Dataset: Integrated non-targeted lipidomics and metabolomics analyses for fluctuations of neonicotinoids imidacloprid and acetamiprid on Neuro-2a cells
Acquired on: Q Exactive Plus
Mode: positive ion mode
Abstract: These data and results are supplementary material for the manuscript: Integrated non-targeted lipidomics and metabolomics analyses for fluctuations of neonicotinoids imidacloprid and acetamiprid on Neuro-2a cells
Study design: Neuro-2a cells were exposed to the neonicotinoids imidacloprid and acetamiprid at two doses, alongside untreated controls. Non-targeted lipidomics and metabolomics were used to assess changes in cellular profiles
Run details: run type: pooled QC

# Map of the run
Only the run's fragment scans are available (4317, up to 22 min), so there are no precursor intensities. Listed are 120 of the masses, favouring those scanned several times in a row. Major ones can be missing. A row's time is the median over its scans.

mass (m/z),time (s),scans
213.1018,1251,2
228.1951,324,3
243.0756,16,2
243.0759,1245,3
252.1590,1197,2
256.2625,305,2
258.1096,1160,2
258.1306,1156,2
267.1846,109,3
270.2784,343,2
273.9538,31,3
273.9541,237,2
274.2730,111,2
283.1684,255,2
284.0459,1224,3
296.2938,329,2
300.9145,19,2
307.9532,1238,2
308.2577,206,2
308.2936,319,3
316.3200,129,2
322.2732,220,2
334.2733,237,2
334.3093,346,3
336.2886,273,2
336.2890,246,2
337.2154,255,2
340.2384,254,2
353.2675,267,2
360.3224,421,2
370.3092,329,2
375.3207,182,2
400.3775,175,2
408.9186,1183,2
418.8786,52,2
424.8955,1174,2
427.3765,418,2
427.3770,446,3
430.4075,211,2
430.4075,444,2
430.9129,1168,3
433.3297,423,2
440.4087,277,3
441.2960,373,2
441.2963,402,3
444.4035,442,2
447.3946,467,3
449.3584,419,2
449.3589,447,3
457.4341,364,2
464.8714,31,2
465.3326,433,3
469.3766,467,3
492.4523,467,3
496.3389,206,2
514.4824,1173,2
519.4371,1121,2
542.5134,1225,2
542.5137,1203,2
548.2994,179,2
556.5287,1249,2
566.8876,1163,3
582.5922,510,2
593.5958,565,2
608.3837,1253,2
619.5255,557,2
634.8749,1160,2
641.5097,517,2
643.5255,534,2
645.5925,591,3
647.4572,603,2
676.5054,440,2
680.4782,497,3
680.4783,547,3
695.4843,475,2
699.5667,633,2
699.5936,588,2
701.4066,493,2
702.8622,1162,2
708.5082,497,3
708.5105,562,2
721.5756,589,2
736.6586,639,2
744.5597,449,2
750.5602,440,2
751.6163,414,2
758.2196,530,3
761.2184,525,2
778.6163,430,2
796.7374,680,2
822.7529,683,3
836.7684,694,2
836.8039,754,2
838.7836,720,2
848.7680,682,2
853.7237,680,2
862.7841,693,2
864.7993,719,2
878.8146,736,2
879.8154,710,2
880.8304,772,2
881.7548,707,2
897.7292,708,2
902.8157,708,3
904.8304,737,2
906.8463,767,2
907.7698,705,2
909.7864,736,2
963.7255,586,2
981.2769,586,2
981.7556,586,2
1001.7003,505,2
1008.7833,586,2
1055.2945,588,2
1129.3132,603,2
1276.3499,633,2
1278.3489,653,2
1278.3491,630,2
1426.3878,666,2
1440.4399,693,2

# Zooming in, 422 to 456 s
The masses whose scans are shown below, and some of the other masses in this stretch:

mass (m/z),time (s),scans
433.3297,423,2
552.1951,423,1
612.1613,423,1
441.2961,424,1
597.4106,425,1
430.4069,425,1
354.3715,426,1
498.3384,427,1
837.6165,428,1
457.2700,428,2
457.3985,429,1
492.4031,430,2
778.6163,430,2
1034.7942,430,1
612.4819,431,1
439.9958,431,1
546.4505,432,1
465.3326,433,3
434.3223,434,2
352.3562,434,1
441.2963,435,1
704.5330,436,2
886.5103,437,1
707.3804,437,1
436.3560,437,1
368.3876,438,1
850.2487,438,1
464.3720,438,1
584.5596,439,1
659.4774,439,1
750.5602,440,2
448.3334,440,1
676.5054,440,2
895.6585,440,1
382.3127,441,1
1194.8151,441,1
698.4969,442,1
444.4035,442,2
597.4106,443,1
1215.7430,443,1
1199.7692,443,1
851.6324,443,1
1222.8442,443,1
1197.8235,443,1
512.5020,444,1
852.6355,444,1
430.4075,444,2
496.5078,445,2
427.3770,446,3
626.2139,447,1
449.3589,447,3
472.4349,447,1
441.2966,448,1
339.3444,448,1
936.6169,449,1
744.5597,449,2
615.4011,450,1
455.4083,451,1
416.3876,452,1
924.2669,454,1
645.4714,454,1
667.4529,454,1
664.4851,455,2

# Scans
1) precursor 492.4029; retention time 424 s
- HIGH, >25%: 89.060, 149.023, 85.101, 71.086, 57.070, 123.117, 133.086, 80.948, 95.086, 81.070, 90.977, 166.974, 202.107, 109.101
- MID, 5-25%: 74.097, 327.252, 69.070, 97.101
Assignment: Best ion formula, uncertain: C30H54NO4+. This spectrum alone may not be enough to confirm it.
Peaks:
- 327.252 = C19H35O4+
- 202.107 = C9H16NO4+
- 149.023 = C8H5O3+
- 109.101 = C8H13+
- 97.101 = C7H13+
- 95.086 = C7H11+
- 85.101 = C6H13+
- 81.070 = C6H9+
- 71.086 = C5H11+
- 69.070 = C5H9+
- 57.070 = C4H9+

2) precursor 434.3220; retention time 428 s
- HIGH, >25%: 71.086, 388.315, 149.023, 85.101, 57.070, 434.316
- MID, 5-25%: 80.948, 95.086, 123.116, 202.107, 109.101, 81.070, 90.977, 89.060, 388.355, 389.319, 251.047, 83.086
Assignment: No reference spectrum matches. No formula scored well. Fragments with one fitting formula: 149.023 C8H5O3+, 109.101 C8H13+, 95.086 C7H11+, 89.060 C4H9O2+, 85.101 C6H13+, 83.086 C6H11+, 81.070 C6H9+, 71.086 C5H11+, 57.070 C4H9+. Often a marker: 149.023 (phthalate), 89.060 (polyethylene glycol unit); isomers are possible.

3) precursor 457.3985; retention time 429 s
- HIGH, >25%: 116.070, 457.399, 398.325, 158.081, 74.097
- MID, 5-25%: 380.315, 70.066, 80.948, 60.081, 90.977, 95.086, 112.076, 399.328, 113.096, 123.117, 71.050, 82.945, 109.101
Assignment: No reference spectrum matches. No formula scored well. Fragments with one fitting formula: 116.070 C5H10NO2+, 113.096 C7H13O+, 112.076 C6H10NO+, 109.101 C8H13+, 95.086 C7H11+, 74.097 C4H12N+, 71.050 C4H7O+, 70.066 C4H8N+, 60.081 C3H10N+. Often a marker: 70.066 (proline immonium); isomers are possible.

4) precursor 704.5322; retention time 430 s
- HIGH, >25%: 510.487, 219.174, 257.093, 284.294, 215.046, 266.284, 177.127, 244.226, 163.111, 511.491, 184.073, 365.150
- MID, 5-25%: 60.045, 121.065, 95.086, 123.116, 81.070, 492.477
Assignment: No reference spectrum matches. No formula scored well. Fragments with one fitting formula: 121.065 C8H9O+, 95.086 C7H11+, 81.070 C6H9+.

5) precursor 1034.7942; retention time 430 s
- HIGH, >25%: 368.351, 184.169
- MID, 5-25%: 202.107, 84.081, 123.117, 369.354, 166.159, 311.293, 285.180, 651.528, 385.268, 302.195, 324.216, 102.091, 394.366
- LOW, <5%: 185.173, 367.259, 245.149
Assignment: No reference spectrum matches. No formula scored well. Fragments with one fitting formula: 166.159 C11H20N+, 102.091 C5H12NO+, 84.081 C5H10N+. Often a marker: 84.081 (lysine or pipecolate immonium); isomers are possible.

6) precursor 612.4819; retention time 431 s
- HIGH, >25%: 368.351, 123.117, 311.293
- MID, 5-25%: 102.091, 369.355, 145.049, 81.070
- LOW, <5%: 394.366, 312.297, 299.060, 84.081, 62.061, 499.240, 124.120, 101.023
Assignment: Best ion formula, uncertain: C35H66NO7+.
Peaks:
- 368.351 = C23H46NO2+
- 311.293 = C20H39O2+
- 145.049 = C6H9O4+
- 102.091 = C5H12NO+
- 81.070 = C6H9+
Ranked candidates for C35H65NO7 [M+H]+:
- CCCCCCCCCCCCCCCCCC(=O)OCCN1C(C)(C)CC(OC(=O)CCC(=O)OCCO)CC1(C)C (in silico): 20%
- not listed: 80%

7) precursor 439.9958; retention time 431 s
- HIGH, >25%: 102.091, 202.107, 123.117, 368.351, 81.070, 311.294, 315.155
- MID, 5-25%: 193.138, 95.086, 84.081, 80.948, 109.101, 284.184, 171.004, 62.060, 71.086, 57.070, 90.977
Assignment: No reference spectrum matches. No formula scored well. Fragments with one fitting formula: 109.101 C8H13+, 102.091 C5H12NO+, 95.086 C7H11+, 84.081 C5H10N+, 81.070 C6H9+, 71.086 C5H11+, 62.060 C2H8NO+, 57.070 C4H9+. Often a marker: 84.081 (lysine or pipecolate immonium); isomers are possible.

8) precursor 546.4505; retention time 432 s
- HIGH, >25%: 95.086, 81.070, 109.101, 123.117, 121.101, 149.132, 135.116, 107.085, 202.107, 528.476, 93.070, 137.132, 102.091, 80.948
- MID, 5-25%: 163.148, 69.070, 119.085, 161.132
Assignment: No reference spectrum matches. Candidate ion formulas, none certain: C34H60NO4+, score 0.83. If C34H60NO4+: fragments: 202.107 C9H16NO4+, 163.148 C12H19+, 161.132 C12H17+, 149.132 C11H17+, 137.132 C10H17+, 135.116 C10H15+, 119.085 C9H11+, 109.101 C8H13+, 107.085 C8H11+, 95.086 C7H11+, 93.070 C7H9+, 81.070 C6H9+, 69.070 C5H9+.

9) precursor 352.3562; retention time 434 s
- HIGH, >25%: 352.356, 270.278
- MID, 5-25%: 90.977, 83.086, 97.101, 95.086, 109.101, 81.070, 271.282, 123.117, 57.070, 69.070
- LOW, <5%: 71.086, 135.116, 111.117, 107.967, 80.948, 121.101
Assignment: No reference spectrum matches. Candidate ion formulas, none certain: C23H46NO+, score 0.76. Top candidate: [M+H]+ of C23H45NO. If C23H46NO+: fragments: 270.278 C17H36NO+, 135.116 C10H15+, 111.117 C8H15+, 109.101 C8H13+, 97.101 C7H13+, 95.086 C7H11+, 83.086 C6H11+, 81.070 C6H9+, 71.086 C5H11+, 69.070 C5H9+, 57.070 C4H9+.

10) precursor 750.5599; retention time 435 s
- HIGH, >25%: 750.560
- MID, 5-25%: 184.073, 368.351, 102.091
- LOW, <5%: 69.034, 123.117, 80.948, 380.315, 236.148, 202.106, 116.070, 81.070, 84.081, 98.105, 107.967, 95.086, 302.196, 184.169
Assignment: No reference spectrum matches. No formula scored well. Fragments with one fitting formula: 116.070 C5H10NO2+, 102.091 C5H12NO+, 95.086 C7H11+, 84.081 C5H10N+, 81.070 C6H9+, 69.034 C4H5O+. Often a marker: 84.081 (lysine or pipecolate immonium); isomers are possible.

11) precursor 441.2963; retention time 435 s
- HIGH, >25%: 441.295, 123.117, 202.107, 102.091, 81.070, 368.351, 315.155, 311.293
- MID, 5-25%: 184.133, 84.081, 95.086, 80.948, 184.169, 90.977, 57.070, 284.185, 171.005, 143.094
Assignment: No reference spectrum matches. No formula scored well. Fragments with one fitting formula: 102.091 C5H12NO+, 95.086 C7H11+, 84.081 C5H10N+, 81.070 C6H9+. Often a marker: 84.081 (lysine or pipecolate immonium); isomers are possible.

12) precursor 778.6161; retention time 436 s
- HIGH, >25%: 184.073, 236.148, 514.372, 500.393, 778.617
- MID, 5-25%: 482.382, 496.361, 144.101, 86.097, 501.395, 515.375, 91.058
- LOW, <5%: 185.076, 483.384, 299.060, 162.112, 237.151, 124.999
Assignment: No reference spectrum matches. No formula scored well. Fragments with one fitting formula: 144.101 C7H14NO2+, 86.097 C5H12N+.

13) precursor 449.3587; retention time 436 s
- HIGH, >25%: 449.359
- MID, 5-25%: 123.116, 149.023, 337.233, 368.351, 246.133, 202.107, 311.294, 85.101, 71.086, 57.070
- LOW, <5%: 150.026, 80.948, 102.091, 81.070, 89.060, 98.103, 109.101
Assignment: Best ion formula, uncertain: C26H50NaO4+. A better scan would help confirm this.

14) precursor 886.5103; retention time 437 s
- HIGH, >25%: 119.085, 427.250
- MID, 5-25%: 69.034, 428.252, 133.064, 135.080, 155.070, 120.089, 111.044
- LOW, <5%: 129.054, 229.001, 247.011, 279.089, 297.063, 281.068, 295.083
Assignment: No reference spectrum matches. No formula scored well. Fragments with one fitting formula: 135.080 C9H11O+, 133.064 C9H9O+, 119.085 C9H11+, 111.044 C6H7O2+, 69.034 C4H5O+.

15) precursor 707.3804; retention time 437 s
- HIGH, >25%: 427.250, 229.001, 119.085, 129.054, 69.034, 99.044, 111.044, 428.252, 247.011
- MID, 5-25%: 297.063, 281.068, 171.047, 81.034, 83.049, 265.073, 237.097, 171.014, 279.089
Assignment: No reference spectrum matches. Candidate ion formulas, none certain: C38H59O10S+, score 0.24. Fragments with one fitting formula: 129.054 C6H9O3+, 119.085 C9H11+, 111.044 C6H7O2+, 99.044 C5H7O2+, 83.049 C5H7O+, 81.034 C5H5O+, 69.034 C4H5O+.

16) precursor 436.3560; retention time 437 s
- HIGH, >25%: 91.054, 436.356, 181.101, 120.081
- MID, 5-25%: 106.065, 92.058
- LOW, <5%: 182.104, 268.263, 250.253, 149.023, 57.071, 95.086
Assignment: [M+H]+ of C30H45NO; a weak lead is N,N-dibenzylhexadecanamide, CCCCCCCCCCCCCCCC(=O)N(Cc1ccccc1)Cc1ccccc1 or something close to it.
Peaks:
- 436.356 = C30H46NO+ (precursor)
- 181.101 = C14H13+
- 120.081 = C8H10N+
- 106.065 = C7H8N+
- 91.054 = C7H7+

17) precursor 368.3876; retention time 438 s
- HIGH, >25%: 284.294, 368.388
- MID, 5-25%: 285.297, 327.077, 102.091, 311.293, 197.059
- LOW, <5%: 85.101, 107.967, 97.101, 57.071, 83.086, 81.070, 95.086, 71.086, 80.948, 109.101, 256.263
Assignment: Likely formula C24H49NO ([M+H]+, ion C24H50NO+).
Peaks:
- 368.388 = C24H50NO+ (precursor)
- 284.294 = C18H38NO+
- 102.091 = C5H12NO+
Ranked candidates for C24H49NO [M+H]+:
- N-hexyloctadecanamide, CCCCCCCCCCCCCCCCCC(=O)NCCCCCC: 10%
- not listed: 90%

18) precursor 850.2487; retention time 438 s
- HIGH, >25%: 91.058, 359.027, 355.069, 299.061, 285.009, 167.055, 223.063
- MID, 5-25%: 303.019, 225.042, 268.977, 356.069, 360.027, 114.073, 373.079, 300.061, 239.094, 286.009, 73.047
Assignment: Reads as siloxane background ion.

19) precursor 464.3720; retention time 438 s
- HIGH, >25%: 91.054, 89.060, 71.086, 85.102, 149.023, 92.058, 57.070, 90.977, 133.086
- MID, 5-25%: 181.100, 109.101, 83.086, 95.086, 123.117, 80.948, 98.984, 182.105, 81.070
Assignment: Best ion formula, uncertain: C28H50NO4+.
Peaks:
- 181.100 = C14H13+
- 149.023 = C8H5O3+
- 109.101 = C8H13+
- 95.086 = C7H11+
- 91.054 = C7H7+
- 85.102 = C6H13+
- 83.086 = C6H11+
- 81.070 = C6H9+
- 71.086 = C5H11+
- 57.070 = C4H9+

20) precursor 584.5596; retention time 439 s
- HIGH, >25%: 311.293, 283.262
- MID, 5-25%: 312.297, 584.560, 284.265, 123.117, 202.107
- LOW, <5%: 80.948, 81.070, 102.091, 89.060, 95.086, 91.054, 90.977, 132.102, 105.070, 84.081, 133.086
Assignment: [M+NH4]+ of C36H70O4; a weak lead is 2-hexadecanoyloxypropyl heptadecanoate, CCCCCCCCCCCCCCCCC(=O)OCC(C)OC(=O)CCCCCCCCCCCCCCC or something close to it.
Peaks:
- 584.560 = C36H74NO4+ (precursor)
- 311.293 = C20H39O2+
- 283.262 = C18H35O2+
- 81.070 = C6H9+

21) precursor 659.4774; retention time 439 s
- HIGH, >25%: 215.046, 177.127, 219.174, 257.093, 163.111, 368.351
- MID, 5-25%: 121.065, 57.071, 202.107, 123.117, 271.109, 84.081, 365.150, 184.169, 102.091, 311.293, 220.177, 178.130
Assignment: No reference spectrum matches. No formula scored well. Fragments with one fitting formula: 163.111 C11H15O+, 121.065 C8H9O+, 102.091 C5H12NO+, 84.081 C5H10N+.

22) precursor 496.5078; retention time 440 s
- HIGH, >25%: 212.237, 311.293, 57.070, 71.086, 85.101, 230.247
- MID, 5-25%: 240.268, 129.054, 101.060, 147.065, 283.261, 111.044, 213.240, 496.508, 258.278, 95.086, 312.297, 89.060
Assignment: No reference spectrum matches. No formula scored well. Fragments with one fitting formula: 129.054 C6H9O3+, 111.044 C6H7O2+, 101.060 C5H9O2+, 95.086 C7H11+, 89.060 C4H9O2+, 85.101 C6H13+, 71.086 C5H11+.

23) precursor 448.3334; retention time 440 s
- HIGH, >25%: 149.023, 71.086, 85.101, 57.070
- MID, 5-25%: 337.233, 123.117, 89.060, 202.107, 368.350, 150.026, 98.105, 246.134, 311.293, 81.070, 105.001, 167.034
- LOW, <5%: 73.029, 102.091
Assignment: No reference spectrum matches. No formula scored well. Fragments with one fitting formula: 149.023 C8H5O3+, 89.060 C4H9O2+, 85.101 C6H13+, 81.070 C6H9+, 71.086 C5H11+. Often a marker: 149.023 (phthalate); isomers are possible.

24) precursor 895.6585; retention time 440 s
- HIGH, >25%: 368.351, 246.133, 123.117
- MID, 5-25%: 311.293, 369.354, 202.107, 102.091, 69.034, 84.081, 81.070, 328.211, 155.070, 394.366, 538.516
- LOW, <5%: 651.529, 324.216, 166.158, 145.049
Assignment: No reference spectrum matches. No formula scored well. Fragments with one fitting formula: 102.091 C5H12NO+, 84.081 C5H10N+, 81.070 C6H9+, 69.034 C4H5O+.

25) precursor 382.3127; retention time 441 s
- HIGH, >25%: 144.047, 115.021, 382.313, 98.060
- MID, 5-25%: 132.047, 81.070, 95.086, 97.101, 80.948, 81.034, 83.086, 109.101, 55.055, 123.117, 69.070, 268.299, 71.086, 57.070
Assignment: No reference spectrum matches. Candidate ion formulas, none certain: C23H44NOS+, score 0.52. Top candidate: [M+H]+ of C23H43NOS. If C23H44NOS+: fragment formulas: 144.047 C6H10NOS+, 132.047 C5H10NOS+, 115.021 C5H7OS+, 109.101 C8H13+, 98.060 C5H8NO+, 97.101 C7H13+, 95.086 C7H11+, 83.086 C6H11+, 81.070 C6H9+, 81.034 C5H5O+, 71.086 C5H11+, 69.070 C5H9+, 57.070 C4H9+, 55.055 C4H7+.

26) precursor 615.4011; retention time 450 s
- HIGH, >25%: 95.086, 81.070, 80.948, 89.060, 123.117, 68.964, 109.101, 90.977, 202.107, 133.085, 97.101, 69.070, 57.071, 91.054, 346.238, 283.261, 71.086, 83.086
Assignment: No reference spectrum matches. No formula scored well. Fragments with one fitting formula: 109.101 C8H13+, 97.101 C7H13+, 95.086 C7H11+, 91.054 C7H7+, 89.060 C4H9O2+, 83.086 C6H11+, 81.070 C6H9+, 69.070 C5H9+. Often a marker: 91.054 (benzyl or tropylium), 89.060 (polyethylene glycol unit); isomers are possible.

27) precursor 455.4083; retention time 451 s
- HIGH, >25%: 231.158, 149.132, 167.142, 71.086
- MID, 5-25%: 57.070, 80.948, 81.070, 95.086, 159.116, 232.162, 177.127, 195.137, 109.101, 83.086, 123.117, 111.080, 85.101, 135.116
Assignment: Composition C28H55O4+; not identified further.
Peaks:
- 231.158 = C12H23O4+
- 195.137 = C12H19O2+
- 177.127 = C12H17O+
- 167.142 = C11H19O+
- 159.116 = C12H15+
- 149.132 = C11H17+
- 135.116 = C10H15+
- 111.080 = C7H11O+
- 109.101 = C8H13+
- 95.086 = C7H11+
- 85.101 = C6H13+
- 83.086 = C6H11+
- 81.070 = C6H9+
- 71.086 = C5H11+
- 57.070 = C4H9+

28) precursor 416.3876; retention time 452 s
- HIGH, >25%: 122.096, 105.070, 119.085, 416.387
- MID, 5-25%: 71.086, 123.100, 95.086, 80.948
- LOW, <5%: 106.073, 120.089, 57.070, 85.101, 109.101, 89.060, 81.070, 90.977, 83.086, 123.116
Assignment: Likely formula C28H49NO ([M+H]+, ion C28H50NO+). Likely class: Fatty Acyls.
Peaks:
- 416.387 = C28H50NO+ (precursor)
- 122.096 = C8H12N+
- 119.085 = C9H11+
- 109.101 = C8H13+
- 105.070 = C8H9+
- 95.086 = C7H11+
- 85.101 = C6H13+
- 71.086 = C5H11+
- 57.070 = C4H9+
Ranked candidates for C28H49NO [M+H]+:
- CCCCCCCCCCCCCCCCCCCC(=O)NCCc1ccccc1 (in silico): 17%
- not listed: 83%

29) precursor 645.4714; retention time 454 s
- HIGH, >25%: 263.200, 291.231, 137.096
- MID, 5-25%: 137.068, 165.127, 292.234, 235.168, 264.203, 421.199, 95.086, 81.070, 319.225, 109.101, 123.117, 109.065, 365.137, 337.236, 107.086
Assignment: Likely formula C39H64O7 ([M+H]+, ion C39H65O7+).
Peaks:
- 337.236 = C20H33O4+
- 291.231 = C19H31O2+
- 263.200 = C17H27O2+
- 235.168 = C15H23O2+
- 165.127 = C11H17O+
- 137.096 = C9H13O+
- 109.101 = C8H13+
- 109.065 = C7H9O+
- 107.086 = C8H11+
- 95.086 = C7H11+
- 81.070 = C6H9+

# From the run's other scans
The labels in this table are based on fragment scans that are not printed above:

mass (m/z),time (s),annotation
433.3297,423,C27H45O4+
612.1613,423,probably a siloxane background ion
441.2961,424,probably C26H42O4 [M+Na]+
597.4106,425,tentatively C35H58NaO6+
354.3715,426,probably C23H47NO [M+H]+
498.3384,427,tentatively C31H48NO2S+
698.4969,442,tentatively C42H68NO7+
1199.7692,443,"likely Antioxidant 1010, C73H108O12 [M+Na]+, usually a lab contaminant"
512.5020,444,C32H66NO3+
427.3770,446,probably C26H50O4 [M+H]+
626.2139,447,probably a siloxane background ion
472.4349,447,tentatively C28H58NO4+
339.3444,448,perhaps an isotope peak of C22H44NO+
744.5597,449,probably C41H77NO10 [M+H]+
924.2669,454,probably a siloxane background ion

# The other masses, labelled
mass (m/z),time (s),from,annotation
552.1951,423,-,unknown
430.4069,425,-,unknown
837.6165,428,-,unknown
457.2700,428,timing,probably [M+K]+ of the molecule that gives 441.2961 (C26H42O4)
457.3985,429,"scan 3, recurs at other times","unknown (perhaps background, or a peak's tail)"
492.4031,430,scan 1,tentatively C30H54NO4+
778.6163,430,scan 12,unknown
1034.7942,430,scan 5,unknown
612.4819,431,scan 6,tentatively C35H66NO7+
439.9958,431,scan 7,unknown
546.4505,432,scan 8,unknown
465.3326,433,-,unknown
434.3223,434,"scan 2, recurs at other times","unknown (perhaps background, or a peak's tail)"
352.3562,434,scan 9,unknown
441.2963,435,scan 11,unknown
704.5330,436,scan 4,unknown
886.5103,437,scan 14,unknown
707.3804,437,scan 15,unknown
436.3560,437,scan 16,"tentatively N,N-dibenzylhexadecanamide or an isomer, C30H45NO [M+H]+, usually a lab contaminant"
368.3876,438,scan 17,probably C24H49NO [M+H]+
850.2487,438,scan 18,probably a siloxane background ion
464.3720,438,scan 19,tentatively C28H50NO4+
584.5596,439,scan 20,"tentatively 2-hexadecanoyloxypropyl heptadecanoate or an isomer, C36H70O4 [M+NH4]+"
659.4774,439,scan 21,unknown
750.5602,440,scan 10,unknown
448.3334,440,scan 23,unknown
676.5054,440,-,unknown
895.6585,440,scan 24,unknown
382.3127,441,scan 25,unknown
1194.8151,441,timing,"probably [M+NH4]+ of the molecule that gives 1199.7692 (likely Antioxidant 1010), usually a lab contaminant"
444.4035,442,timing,probably [M+NH4]+ of the molecule that gives 427.3770 (C26H50O4)
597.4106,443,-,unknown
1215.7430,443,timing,"probably [M+K]+ of the molecule that gives 1199.7692 (likely Antioxidant 1010), usually a lab contaminant"
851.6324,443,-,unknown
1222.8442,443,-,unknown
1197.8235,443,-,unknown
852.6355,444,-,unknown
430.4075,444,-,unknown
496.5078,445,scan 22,unknown
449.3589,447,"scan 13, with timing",probably [M+Na]+ of the molecule that gives 427.3770 (C26H50O4)
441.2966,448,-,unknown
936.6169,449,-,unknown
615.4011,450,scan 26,unknown
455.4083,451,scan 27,C28H55O4+
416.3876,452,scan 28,probably C28H49NO [M+H]+
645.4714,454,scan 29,probably C39H64O7 [M+H]+
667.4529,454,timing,probably [M+Na]+ of the molecule that gives 645.4714 (C39H64O7)
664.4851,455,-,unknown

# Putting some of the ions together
- At 424 s, 2 masses probably come from one molecule, C26H42O4: 441.2961 [M+Na]+ and 457.2700 [M+K]+.
- At 443 s, 3 masses probably come from one molecule, likely Antioxidant 1010 (C73H108O12), usually a lab contaminant: 1199.7692 [M+Na]+, 1194.8151 [M+NH4]+ and 1215.7430 [M+K]+.
- At 446 s, 3 masses probably come from one molecule, C26H50O4: 427.3770 [M+H]+, 449.3589 [M+Na]+ and 444.4035 [M+NH4]+.
- At 454 s, 2 masses probably come from one molecule, C39H64O7: 645.4714 [M+H]+ and 667.4529 [M+Na]+.